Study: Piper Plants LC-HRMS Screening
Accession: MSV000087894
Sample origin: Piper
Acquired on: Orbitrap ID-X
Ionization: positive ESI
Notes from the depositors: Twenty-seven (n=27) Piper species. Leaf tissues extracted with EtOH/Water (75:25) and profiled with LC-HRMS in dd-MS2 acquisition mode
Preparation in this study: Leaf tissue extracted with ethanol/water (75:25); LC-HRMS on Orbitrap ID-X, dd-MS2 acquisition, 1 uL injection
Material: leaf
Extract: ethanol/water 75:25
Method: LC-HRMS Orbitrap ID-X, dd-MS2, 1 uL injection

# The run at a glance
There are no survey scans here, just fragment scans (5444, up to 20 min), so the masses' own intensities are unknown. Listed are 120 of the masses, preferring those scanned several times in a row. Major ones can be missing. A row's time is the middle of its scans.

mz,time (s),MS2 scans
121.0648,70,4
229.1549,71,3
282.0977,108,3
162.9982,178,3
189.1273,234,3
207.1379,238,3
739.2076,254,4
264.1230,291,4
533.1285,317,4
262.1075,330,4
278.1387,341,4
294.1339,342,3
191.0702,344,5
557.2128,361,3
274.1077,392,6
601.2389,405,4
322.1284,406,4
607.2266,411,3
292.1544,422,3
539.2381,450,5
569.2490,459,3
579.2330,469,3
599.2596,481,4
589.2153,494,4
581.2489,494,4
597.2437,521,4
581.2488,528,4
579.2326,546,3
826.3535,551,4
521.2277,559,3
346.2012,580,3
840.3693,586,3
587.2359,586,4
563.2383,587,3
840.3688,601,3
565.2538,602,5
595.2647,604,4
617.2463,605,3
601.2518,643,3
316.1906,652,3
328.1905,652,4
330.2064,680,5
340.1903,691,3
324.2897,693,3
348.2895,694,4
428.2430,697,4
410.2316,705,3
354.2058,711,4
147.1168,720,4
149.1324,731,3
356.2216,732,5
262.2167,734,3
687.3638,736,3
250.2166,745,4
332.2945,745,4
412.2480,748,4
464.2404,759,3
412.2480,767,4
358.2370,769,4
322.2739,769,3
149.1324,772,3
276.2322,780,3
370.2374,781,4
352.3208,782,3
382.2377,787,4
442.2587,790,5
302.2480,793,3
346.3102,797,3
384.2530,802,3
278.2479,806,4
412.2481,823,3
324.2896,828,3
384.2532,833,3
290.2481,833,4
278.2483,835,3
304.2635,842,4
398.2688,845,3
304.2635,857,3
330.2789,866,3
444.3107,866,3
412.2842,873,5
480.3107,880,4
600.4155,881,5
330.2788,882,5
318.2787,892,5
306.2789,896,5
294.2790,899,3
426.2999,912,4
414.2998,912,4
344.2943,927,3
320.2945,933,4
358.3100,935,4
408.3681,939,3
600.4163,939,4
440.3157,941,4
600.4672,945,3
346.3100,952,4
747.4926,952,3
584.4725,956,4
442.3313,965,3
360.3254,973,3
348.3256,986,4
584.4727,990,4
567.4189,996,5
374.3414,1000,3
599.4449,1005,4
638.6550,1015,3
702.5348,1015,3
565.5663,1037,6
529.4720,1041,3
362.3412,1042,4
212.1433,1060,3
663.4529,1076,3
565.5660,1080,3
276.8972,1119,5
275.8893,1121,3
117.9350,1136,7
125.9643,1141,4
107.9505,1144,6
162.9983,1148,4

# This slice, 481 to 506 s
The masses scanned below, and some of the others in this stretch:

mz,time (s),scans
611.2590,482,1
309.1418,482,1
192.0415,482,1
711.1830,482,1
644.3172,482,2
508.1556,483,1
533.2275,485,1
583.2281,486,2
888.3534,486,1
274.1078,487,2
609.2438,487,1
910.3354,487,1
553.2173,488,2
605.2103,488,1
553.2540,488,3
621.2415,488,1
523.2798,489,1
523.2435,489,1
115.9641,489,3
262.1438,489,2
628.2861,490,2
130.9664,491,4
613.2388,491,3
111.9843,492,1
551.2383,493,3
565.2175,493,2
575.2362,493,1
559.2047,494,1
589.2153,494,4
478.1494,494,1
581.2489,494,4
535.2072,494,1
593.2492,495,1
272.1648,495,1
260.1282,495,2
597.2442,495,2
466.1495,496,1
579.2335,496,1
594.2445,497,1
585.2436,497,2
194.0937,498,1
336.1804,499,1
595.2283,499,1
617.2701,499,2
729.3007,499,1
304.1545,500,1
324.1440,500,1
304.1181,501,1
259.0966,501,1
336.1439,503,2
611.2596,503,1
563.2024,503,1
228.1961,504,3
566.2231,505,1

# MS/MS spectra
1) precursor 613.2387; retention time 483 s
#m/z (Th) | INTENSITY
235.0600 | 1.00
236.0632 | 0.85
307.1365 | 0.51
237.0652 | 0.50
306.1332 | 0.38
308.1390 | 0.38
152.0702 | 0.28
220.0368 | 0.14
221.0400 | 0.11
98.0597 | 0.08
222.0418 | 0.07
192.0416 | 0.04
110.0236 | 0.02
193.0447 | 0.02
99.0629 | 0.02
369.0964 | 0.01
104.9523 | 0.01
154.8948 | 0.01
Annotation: Fragments with one fitting formula: 152.0702 C8H10NO2+, 98.0597 C5H8NO+. No confident formula. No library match.

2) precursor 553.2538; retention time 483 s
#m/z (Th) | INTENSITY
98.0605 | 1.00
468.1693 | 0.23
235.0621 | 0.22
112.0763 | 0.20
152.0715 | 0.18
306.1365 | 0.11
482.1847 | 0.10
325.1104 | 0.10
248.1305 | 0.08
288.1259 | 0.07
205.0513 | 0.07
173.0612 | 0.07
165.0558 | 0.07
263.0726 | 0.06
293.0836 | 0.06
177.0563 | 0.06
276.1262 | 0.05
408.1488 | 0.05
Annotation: Likely formula C30H36N2O8 ([M+H]+, ion C30H37N2O8+). A better scan would help confirm this. Estimated probability 0.71.
Peak formulas, by exact mass:
98.0605: C5H8NO+
112.0763: C6H10NO+
235.0621: C15H9NO2+•
306.1365: C19H18N2O2+•

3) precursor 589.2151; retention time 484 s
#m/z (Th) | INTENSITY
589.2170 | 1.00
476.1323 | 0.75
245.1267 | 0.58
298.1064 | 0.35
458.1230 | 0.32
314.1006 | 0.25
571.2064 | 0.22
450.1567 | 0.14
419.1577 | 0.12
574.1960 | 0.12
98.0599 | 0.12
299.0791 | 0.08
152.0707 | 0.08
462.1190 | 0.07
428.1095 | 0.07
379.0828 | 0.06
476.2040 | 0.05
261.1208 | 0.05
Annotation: Fragments with one fitting formula: 152.0707 C8H10NO2+, 98.0599 C5H8NO+. No confident formula. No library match.

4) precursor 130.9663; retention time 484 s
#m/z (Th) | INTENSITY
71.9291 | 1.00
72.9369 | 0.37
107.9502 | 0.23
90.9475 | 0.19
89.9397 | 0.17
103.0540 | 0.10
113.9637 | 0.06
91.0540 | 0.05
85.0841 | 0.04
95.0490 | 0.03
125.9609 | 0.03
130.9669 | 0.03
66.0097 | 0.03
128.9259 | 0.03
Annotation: Reads as inorganic or metal-containing ion. Estimated probability 0.80.

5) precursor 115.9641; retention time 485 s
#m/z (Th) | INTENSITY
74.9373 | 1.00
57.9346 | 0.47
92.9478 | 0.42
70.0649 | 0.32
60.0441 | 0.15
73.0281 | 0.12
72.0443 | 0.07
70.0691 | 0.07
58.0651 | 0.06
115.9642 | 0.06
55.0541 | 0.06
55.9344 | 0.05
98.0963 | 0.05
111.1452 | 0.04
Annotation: Probably not a sample metabolite as such: nickel adduct ion, NiC2H4NO+. Estimated probability 0.86.

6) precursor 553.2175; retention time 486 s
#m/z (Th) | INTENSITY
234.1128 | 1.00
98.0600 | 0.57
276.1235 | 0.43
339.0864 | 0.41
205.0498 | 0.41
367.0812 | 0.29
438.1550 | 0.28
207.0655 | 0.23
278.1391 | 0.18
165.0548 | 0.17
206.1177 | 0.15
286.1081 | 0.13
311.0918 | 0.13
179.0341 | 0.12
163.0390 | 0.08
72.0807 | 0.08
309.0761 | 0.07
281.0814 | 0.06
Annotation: Fragments with one fitting formula: 98.0600 C5H8NO+, 72.0807 C4H10N+. No confident formula. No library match.

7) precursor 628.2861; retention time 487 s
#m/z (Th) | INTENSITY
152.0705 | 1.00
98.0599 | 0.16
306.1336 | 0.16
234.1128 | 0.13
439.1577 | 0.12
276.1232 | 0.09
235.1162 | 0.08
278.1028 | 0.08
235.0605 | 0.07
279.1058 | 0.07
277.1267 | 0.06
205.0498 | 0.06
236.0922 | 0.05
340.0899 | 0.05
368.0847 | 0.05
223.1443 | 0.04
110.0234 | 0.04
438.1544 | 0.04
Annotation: Fragments with one fitting formula: 152.0705 C8H10NO2+, 98.0599 C5H8NO+. Formula candidates: C32H42N3O10+ 0.12. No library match.

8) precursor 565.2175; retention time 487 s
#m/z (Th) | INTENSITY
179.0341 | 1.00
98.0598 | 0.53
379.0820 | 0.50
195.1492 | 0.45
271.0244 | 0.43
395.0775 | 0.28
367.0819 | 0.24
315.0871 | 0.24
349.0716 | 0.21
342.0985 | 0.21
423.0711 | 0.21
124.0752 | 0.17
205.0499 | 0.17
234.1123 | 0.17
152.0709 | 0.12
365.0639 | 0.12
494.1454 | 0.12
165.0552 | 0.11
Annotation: The ion is C30H33N2O9+. This ion alone may not settle the call. Estimated probability 0.91.
Peak formulas, by exact mass:
98.0598: C5H8NO+
124.0752: C7H10NO+
152.0709: C8H10NO2+
165.0552: C9H9O3+
179.0341: C9H7O4+
195.1492: C11H19N2O+
205.0499: C11H9O4+
234.1123: C13H16NO3+
342.0985: C21H14N2O3+•
365.0639: C20H13O7+
367.0819: C20H15O7+
423.0711: C22H15O9+

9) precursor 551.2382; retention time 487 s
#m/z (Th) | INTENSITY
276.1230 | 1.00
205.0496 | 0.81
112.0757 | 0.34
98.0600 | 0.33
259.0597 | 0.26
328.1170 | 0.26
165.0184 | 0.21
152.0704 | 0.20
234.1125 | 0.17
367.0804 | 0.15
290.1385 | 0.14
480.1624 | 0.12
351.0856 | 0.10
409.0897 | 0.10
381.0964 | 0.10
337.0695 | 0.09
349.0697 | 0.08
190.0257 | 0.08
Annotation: The ion is C30H35N2O8+. Estimated probability 0.97. Class: Benzodioxoles.
Peak formulas, by exact mass:
98.0600: C5H8NO+
112.0757: C6H10NO+
152.0704: C8H10NO2+
165.0184: C8H5O4+
205.0496: C11H9O4+
234.1125: C13H16NO3+
259.0597: C14H11O5+
276.1230: C15H18NO4+
290.1385: C16H20NO4+
328.1170: C18H18NO5+
337.0695: C19H13O6+
349.0697: C20H13O6+
351.0856: C20H15O6+
367.0804: C20H15O7+
381.0964: C21H17O7+
409.0897: C22H17O8+

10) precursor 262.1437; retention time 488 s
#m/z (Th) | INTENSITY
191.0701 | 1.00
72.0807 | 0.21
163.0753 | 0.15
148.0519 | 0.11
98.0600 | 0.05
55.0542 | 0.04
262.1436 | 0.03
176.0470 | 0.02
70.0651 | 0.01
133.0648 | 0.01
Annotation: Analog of Piperlotine A (COc1ccc(C=CC(=O)N2CCCC2)cc1); mass difference +30.0106, +CH2O. Formula C15H19NO3, [M+H]+. Treat the relationship as a lead only.
Peak formulas, by exact mass:
55.0542: C4H7+
70.0651: C4H8N+
72.0807: C4H10N+
98.0600: C5H8NO+
133.0648: C9H9O+
148.0519: C9H8O2+•
163.0753: C10H11O2+ (C5H9NO lost)
191.0701: C11H11O3+ (C4H9N lost)
262.1436: precursor

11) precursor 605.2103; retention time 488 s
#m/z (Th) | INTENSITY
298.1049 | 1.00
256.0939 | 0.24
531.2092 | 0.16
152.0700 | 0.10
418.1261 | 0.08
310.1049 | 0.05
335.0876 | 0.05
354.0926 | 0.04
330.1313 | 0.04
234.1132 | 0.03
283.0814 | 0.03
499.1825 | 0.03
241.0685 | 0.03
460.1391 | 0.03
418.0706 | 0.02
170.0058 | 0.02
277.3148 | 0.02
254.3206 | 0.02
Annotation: Likely formula C30H34N2O10 ([M+Na]+, ion C30H34N2NaO10+). This ion alone may not settle the call. Estimated probability 0.79.
Peak formulas, by exact mass:
152.0700: C8H10NO2+
256.0939: C13H15NNaO3+
298.1049: C15H17NNaO4+
310.1049: C16H17NNaO4+
330.1313: C16H21NNaO5+
531.2092: C28H32N2NaO7+ (C2H2O3 lost)

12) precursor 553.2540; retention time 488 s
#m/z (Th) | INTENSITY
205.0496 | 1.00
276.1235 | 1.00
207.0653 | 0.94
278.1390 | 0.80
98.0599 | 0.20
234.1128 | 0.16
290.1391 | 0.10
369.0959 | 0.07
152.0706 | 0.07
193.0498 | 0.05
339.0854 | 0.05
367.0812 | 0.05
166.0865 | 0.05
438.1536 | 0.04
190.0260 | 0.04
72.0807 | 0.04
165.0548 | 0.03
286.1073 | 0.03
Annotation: Likely formula C30H36N2O8 ([M+H]+, ion C30H37N2O8+). A better scan would help confirm this. Estimated probability 0.72.
Peak formulas, by exact mass:
98.0599: C5H8NO+
152.0706: C8H10NO2+
166.0865: C9H12NO2+
193.0498: C10H9O4+
205.0496: C11H9O4+
207.0653: C11H11O4+
234.1128: C13H16NO3+
276.1235: C15H18NO4+
278.1390: C15H20NO4+
290.1391: C16H20NO4+
339.0854: C19H15O6+
367.0812: C20H15O7+
369.0959: C20H17O7+

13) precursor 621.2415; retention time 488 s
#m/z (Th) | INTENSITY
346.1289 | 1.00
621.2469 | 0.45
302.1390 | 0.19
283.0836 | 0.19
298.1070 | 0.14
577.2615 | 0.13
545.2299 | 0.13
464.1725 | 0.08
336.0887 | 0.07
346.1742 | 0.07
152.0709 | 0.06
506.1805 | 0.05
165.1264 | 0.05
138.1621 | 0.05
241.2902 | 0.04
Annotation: Ion formula probably C31H38N2NaO10+. This ion alone may not settle the call. Estimated probability 0.63.
Peak formulas, by exact mass:
152.0709: C8H10NO2+
165.1264: C11H17O+
283.0836: C17H12N2NaO+
298.1070: C17H16NO4+
302.1390: C17H20NO4+
346.1289: C18H20NO6+
506.1805: C28H28NO8+
621.2469: precursor

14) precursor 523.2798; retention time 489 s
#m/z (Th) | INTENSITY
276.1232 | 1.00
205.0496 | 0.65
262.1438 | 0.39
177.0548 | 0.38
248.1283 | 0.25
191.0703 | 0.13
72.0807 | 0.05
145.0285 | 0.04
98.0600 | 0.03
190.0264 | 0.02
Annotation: Elutes with scan 10, and together they fit one molecule, C15H19NO3, as [M+H]+ there and [2M+H]+ here. The ion is then C30H39N2O6+.
Peak formulas, by exact mass:
72.0807: C4H10N+
177.0548: C10H9O3+
191.0703: C11H11O3+
205.0496: C11H9O4+
248.1283: C14H18NO3+
262.1438: C15H20NO3+
276.1232: C15H18NO4+

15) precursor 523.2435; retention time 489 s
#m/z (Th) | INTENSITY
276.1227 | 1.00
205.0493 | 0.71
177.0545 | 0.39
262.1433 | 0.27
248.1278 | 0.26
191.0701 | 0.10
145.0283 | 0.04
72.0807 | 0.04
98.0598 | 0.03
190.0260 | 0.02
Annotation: Formula candidates: C29H35N2O7+ 0.63. If right, neutral C29H34N2O7, [M+H]+. If C29H35N2O7+: peaks explained: 276.1227 C15H18NO4+, 262.1433 C15H20NO3+, 248.1278 C14H18NO3+, 205.0493 C11H9O4+, 191.0701 C11H11O3+, 177.0545 C10H9O3+, 145.0283 C9H5O2+, 72.0807 C4H10N+. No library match.

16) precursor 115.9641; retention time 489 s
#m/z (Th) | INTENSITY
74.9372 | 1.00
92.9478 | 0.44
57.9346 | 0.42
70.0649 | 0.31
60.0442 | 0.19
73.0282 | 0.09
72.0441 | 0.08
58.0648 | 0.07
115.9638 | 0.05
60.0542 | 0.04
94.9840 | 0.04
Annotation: Probably not a sample metabolite as such: nickel adduct ion, NiC2H4NO+. Estimated probability 0.86.

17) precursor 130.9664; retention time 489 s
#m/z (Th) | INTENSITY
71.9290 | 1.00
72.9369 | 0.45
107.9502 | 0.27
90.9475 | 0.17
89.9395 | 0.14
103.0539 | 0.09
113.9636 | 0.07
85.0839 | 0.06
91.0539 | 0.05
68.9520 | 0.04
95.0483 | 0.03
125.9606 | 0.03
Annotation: Reads as inorganic or metal-containing ion. Estimated probability 0.80.

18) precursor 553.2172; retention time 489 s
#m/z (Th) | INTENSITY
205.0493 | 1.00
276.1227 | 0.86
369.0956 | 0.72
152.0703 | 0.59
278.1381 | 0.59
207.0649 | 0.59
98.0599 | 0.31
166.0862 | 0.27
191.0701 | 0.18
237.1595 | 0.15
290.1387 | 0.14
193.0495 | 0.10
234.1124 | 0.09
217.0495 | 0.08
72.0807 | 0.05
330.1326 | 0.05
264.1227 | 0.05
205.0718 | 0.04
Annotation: Fragments with one fitting formula: 166.0862 C9H12NO2+, 152.0703 C8H10NO2+, 98.0599 C5H8NO+, 72.0807 C4H10N+. Formula candidates: C29H33N2O9+ 0.18. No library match.

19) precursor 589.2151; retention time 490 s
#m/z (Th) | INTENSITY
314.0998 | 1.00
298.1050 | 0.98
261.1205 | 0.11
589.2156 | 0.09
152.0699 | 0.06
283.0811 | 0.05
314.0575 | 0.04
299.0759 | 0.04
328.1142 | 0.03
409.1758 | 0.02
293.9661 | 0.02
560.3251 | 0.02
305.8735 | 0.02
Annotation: Fragments with one fitting formula: 152.0699 C8H10NO2+. Formula candidates: C30H34N2NaO9+ 0.10. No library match.

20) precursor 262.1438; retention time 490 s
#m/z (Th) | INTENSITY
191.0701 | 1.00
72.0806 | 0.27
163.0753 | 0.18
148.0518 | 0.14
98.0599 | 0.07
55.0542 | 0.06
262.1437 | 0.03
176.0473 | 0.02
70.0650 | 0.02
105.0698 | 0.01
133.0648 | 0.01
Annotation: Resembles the [M+H]+ spectrum of Piperlotine A (COc1ccc(C=CC(=O)N2CCCC2)cc1, m/z 232.1332); the precursor differs by +CH2O. Formula C15H19NO3, [M+H]+. The formula is firmer than the structure.
Peak formulas, by exact mass:
55.0542: C4H7+
70.0650: C4H8N+
72.0806: C4H10N+
98.0599: C5H8NO+
105.0698: C8H9+
133.0648: C9H9O+
148.0518: C9H8O2+•
163.0753: C10H11O2+ (C5H9NO lost)
191.0701: C11H11O3+ (C4H9N lost)
262.1437: precursor

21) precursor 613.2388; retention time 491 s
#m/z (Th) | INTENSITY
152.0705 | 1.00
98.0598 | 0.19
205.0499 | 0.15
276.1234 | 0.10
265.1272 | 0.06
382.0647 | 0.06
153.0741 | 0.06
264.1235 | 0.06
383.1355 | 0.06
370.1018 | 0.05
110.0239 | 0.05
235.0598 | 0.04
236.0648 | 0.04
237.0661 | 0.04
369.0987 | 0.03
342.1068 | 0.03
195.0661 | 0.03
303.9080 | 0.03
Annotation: Likely formula C31H36N2O11 ([M+H]+, ion C31H37N2O11+). A better scan would help confirm this. Estimated probability 0.72.
Peak formulas, by exact mass:
98.0598: C5H8NO+
110.0239: C5H4NO2+
152.0705: C8H10NO2+
205.0499: C11H9O4+
235.0598: C12H11O5+
264.1235: C14H18NO4+
265.1272: C11H21O7+
276.1234: C15H18NO4+

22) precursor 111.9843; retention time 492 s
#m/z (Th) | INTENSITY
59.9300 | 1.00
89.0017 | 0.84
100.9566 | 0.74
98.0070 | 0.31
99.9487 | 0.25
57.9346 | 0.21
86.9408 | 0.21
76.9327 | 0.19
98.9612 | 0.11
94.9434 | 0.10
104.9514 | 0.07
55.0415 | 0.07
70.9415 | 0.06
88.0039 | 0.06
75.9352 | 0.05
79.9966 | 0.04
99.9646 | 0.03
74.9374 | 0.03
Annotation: Reads as inorganic or metal-containing ion. Estimated probability 0.80.

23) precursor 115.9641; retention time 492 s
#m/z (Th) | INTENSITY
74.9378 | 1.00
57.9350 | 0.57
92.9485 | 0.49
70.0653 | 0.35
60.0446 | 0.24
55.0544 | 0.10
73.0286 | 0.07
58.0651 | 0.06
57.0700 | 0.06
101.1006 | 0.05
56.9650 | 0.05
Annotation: Probably not a sample metabolite as such: nickel adduct ion, NiC2H4NO+. Estimated probability 0.86.

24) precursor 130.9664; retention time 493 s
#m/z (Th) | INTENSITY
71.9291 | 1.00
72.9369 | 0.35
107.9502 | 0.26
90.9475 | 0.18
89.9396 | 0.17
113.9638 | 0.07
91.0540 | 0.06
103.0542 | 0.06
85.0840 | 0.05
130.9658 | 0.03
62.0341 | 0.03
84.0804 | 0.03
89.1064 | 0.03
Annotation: Reads as inorganic or metal-containing ion. Estimated probability 0.80.

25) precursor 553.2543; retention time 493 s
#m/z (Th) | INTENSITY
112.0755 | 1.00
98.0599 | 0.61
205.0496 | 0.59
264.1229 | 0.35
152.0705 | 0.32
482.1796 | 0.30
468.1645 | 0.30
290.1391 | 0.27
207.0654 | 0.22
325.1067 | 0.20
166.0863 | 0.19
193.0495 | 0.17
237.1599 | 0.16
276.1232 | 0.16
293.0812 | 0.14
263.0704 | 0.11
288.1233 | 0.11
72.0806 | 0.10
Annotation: Likely formula C30H36N2O8 ([M+H]+, ion C30H37N2O8+). Estimated probability 0.78.
Peak formulas, by exact mass:
72.0806: C4H10N+
98.0599: C5H8NO+
112.0755: C6H10NO+
152.0705: C8H10NO2+
166.0863: C9H12NO2+
193.0495: C10H9O4+
205.0496: C11H9O4+
207.0654: C11H11O4+
237.1599: C13H21N2O2+
263.0704: C17H11O3+
264.1229: C14H18NO4+
276.1232: C15H18NO4+
288.1233: C16H18NO4+
290.1391: C16H20NO4+
293.0812: C18H13O4+
325.1067: C19H17O5+
468.1645: C25H26NO8+ (C5H11N lost)
482.1796: C26H28NO8+ (C4H9N lost)

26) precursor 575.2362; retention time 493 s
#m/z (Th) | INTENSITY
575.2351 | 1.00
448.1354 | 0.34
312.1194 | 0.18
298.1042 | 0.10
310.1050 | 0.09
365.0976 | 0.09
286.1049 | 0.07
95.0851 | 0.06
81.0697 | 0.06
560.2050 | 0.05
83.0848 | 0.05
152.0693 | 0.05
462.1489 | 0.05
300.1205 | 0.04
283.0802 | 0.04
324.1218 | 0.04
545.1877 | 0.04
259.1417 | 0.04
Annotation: Likely formula C30H36N2O8 ([M+Na]+, ion C30H36N2NaO8+). This ion alone may not settle the call. Estimated probability 0.72.
Peak formulas, by exact mass:
81.0697: C6H9+
83.0848: C6H11+
95.0851: C7H11+
152.0693: C8H10NO2+
259.1417: C13H20N2NaO2+
283.0802: C13H15O7+
286.1049: C14H17NNaO4+
298.1042: C15H17NNaO4+
300.1205: C15H19NNaO4+
310.1050: C16H17NNaO4+
312.1194: C16H19NNaO4+
324.1218: C19H18NO4+
448.1354: C23H23NNaO7+
545.1877: C28H30N2NaO8+ (C2H6 lost)
575.2351: precursor

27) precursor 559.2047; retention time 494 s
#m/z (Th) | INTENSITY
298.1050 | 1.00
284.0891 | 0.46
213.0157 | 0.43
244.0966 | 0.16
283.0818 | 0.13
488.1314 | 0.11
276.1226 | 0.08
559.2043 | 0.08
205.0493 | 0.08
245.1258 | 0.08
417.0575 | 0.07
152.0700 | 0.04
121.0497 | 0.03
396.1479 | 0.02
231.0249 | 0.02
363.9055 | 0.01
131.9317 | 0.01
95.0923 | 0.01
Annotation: Likely formula C29H32N2O8 ([M+Na]+, ion C29H32N2NaO8+). This ion alone may not settle the call. Estimated probability 0.85.
Peak formulas, by exact mass:
205.0493: C11H9O4+
213.0157: C10H6NaO4+
244.0966: C14H14NO3+
245.1258: C12H18N2NaO2+
276.1226: C15H18NO4+
283.0818: C14H14NNaO4+•
284.0891: C14H15NNaO4+
298.1050: C15H17NNaO4+
417.0575: C21H14NaO8+
488.1314: C25H23NNaO8+ (C4H9N lost)
559.2043: precursor

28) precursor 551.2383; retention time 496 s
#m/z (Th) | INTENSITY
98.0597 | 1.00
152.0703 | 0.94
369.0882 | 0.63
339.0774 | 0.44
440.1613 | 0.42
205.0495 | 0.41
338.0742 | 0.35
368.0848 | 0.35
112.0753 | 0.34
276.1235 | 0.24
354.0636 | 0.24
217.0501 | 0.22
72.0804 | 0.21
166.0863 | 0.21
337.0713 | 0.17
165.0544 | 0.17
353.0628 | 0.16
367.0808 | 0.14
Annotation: Likely formula C30H34N2O8 ([M+H]+, ion C30H35N2O8+). A better scan would help confirm this. Estimated probability 0.87.
Peak formulas, by exact mass:
72.0804: C4H10N+
98.0597: C5H8NO+
112.0753: C6H10NO+
152.0703: C8H10NO2+
165.0544: C9H9O3+
166.0863: C9H12NO2+
205.0495: C11H9O4+
276.1235: C15H18NO4+
338.0742: C14H14N2O8+•
367.0808: C20H15O7+
440.1613: C28H24O5+•

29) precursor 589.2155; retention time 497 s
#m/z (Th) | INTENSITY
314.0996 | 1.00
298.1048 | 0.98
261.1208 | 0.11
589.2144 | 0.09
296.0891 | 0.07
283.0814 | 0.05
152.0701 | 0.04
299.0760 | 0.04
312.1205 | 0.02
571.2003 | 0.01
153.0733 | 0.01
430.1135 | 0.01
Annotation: Formula candidates: C30H34N2NaO9+ 0.29. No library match.

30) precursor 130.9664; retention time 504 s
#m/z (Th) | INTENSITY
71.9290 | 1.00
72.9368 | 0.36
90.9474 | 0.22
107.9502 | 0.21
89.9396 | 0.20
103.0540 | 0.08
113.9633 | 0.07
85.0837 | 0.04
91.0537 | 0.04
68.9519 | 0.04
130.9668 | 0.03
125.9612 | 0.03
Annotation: Reads as inorganic or metal-containing ion. Estimated probability 0.80.

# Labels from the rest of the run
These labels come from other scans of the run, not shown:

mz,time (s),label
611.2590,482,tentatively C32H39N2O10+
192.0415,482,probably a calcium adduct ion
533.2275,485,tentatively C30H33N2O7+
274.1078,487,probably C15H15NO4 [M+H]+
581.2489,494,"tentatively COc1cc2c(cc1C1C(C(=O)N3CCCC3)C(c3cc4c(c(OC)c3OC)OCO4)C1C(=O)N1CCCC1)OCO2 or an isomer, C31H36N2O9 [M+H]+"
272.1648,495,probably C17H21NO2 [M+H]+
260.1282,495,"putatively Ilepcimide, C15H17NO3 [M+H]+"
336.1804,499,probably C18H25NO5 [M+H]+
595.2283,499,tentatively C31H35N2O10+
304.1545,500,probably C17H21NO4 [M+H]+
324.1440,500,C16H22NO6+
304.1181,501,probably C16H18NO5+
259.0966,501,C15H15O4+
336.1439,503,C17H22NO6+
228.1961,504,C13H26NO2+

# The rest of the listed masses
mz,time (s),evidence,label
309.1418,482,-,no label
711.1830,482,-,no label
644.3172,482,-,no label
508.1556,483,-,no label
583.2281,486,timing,probably [M+H]+ of the molecule that gives 605.2103 (C30H34N2O10)
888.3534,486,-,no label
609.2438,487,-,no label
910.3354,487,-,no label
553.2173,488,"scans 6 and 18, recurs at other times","no label (perhaps background, or a peak's tail)"
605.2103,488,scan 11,probably C30H34N2O10 [M+Na]+
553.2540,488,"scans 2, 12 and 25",probably C30H36N2O8 [M+H]+
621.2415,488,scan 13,tentatively C31H38N2NaO10+
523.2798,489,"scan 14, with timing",probably [2M+H]+ of the molecule that gives 262.1438 (C15H19NO3)
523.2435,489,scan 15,no label
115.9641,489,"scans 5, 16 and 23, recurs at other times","probably a nickel adduct ion (perhaps background, or a peak's tail)"
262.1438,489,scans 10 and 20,probably C15H19NO3 [M+H]+
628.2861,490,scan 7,no label
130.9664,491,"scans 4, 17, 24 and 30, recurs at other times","probably an inorganic or metal-containing ion (perhaps background, or a peak's tail)"
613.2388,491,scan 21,probably C31H36N2O11 [M+H]+
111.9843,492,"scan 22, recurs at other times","probably an inorganic or metal-containing ion (perhaps background, or a peak's tail)"
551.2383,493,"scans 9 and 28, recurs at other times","probably C30H34N2O8 [M+H]+ (perhaps background, or a peak's tail)"
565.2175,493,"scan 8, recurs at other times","probably C30H33N2O9+ (perhaps background, or a peak's tail)"
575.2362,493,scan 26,probably C30H36N2O8 [M+Na]+
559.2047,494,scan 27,probably C29H32N2O8 [M+Na]+
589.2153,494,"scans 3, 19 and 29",no label
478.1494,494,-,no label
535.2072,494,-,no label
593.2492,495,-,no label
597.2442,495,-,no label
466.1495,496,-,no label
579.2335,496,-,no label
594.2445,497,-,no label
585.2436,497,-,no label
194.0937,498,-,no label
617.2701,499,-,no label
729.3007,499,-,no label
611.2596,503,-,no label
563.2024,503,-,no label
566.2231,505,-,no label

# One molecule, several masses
- At 488 s, 2 masses probably come from one molecule, C30H34N2O10: 605.2103 [M+Na]+ and 583.2281 [M+H]+.
- At 489 s, 2 masses probably come from one molecule, C15H19NO3: 262.1438 [M+H]+ and 523.2798 [2M+H]+.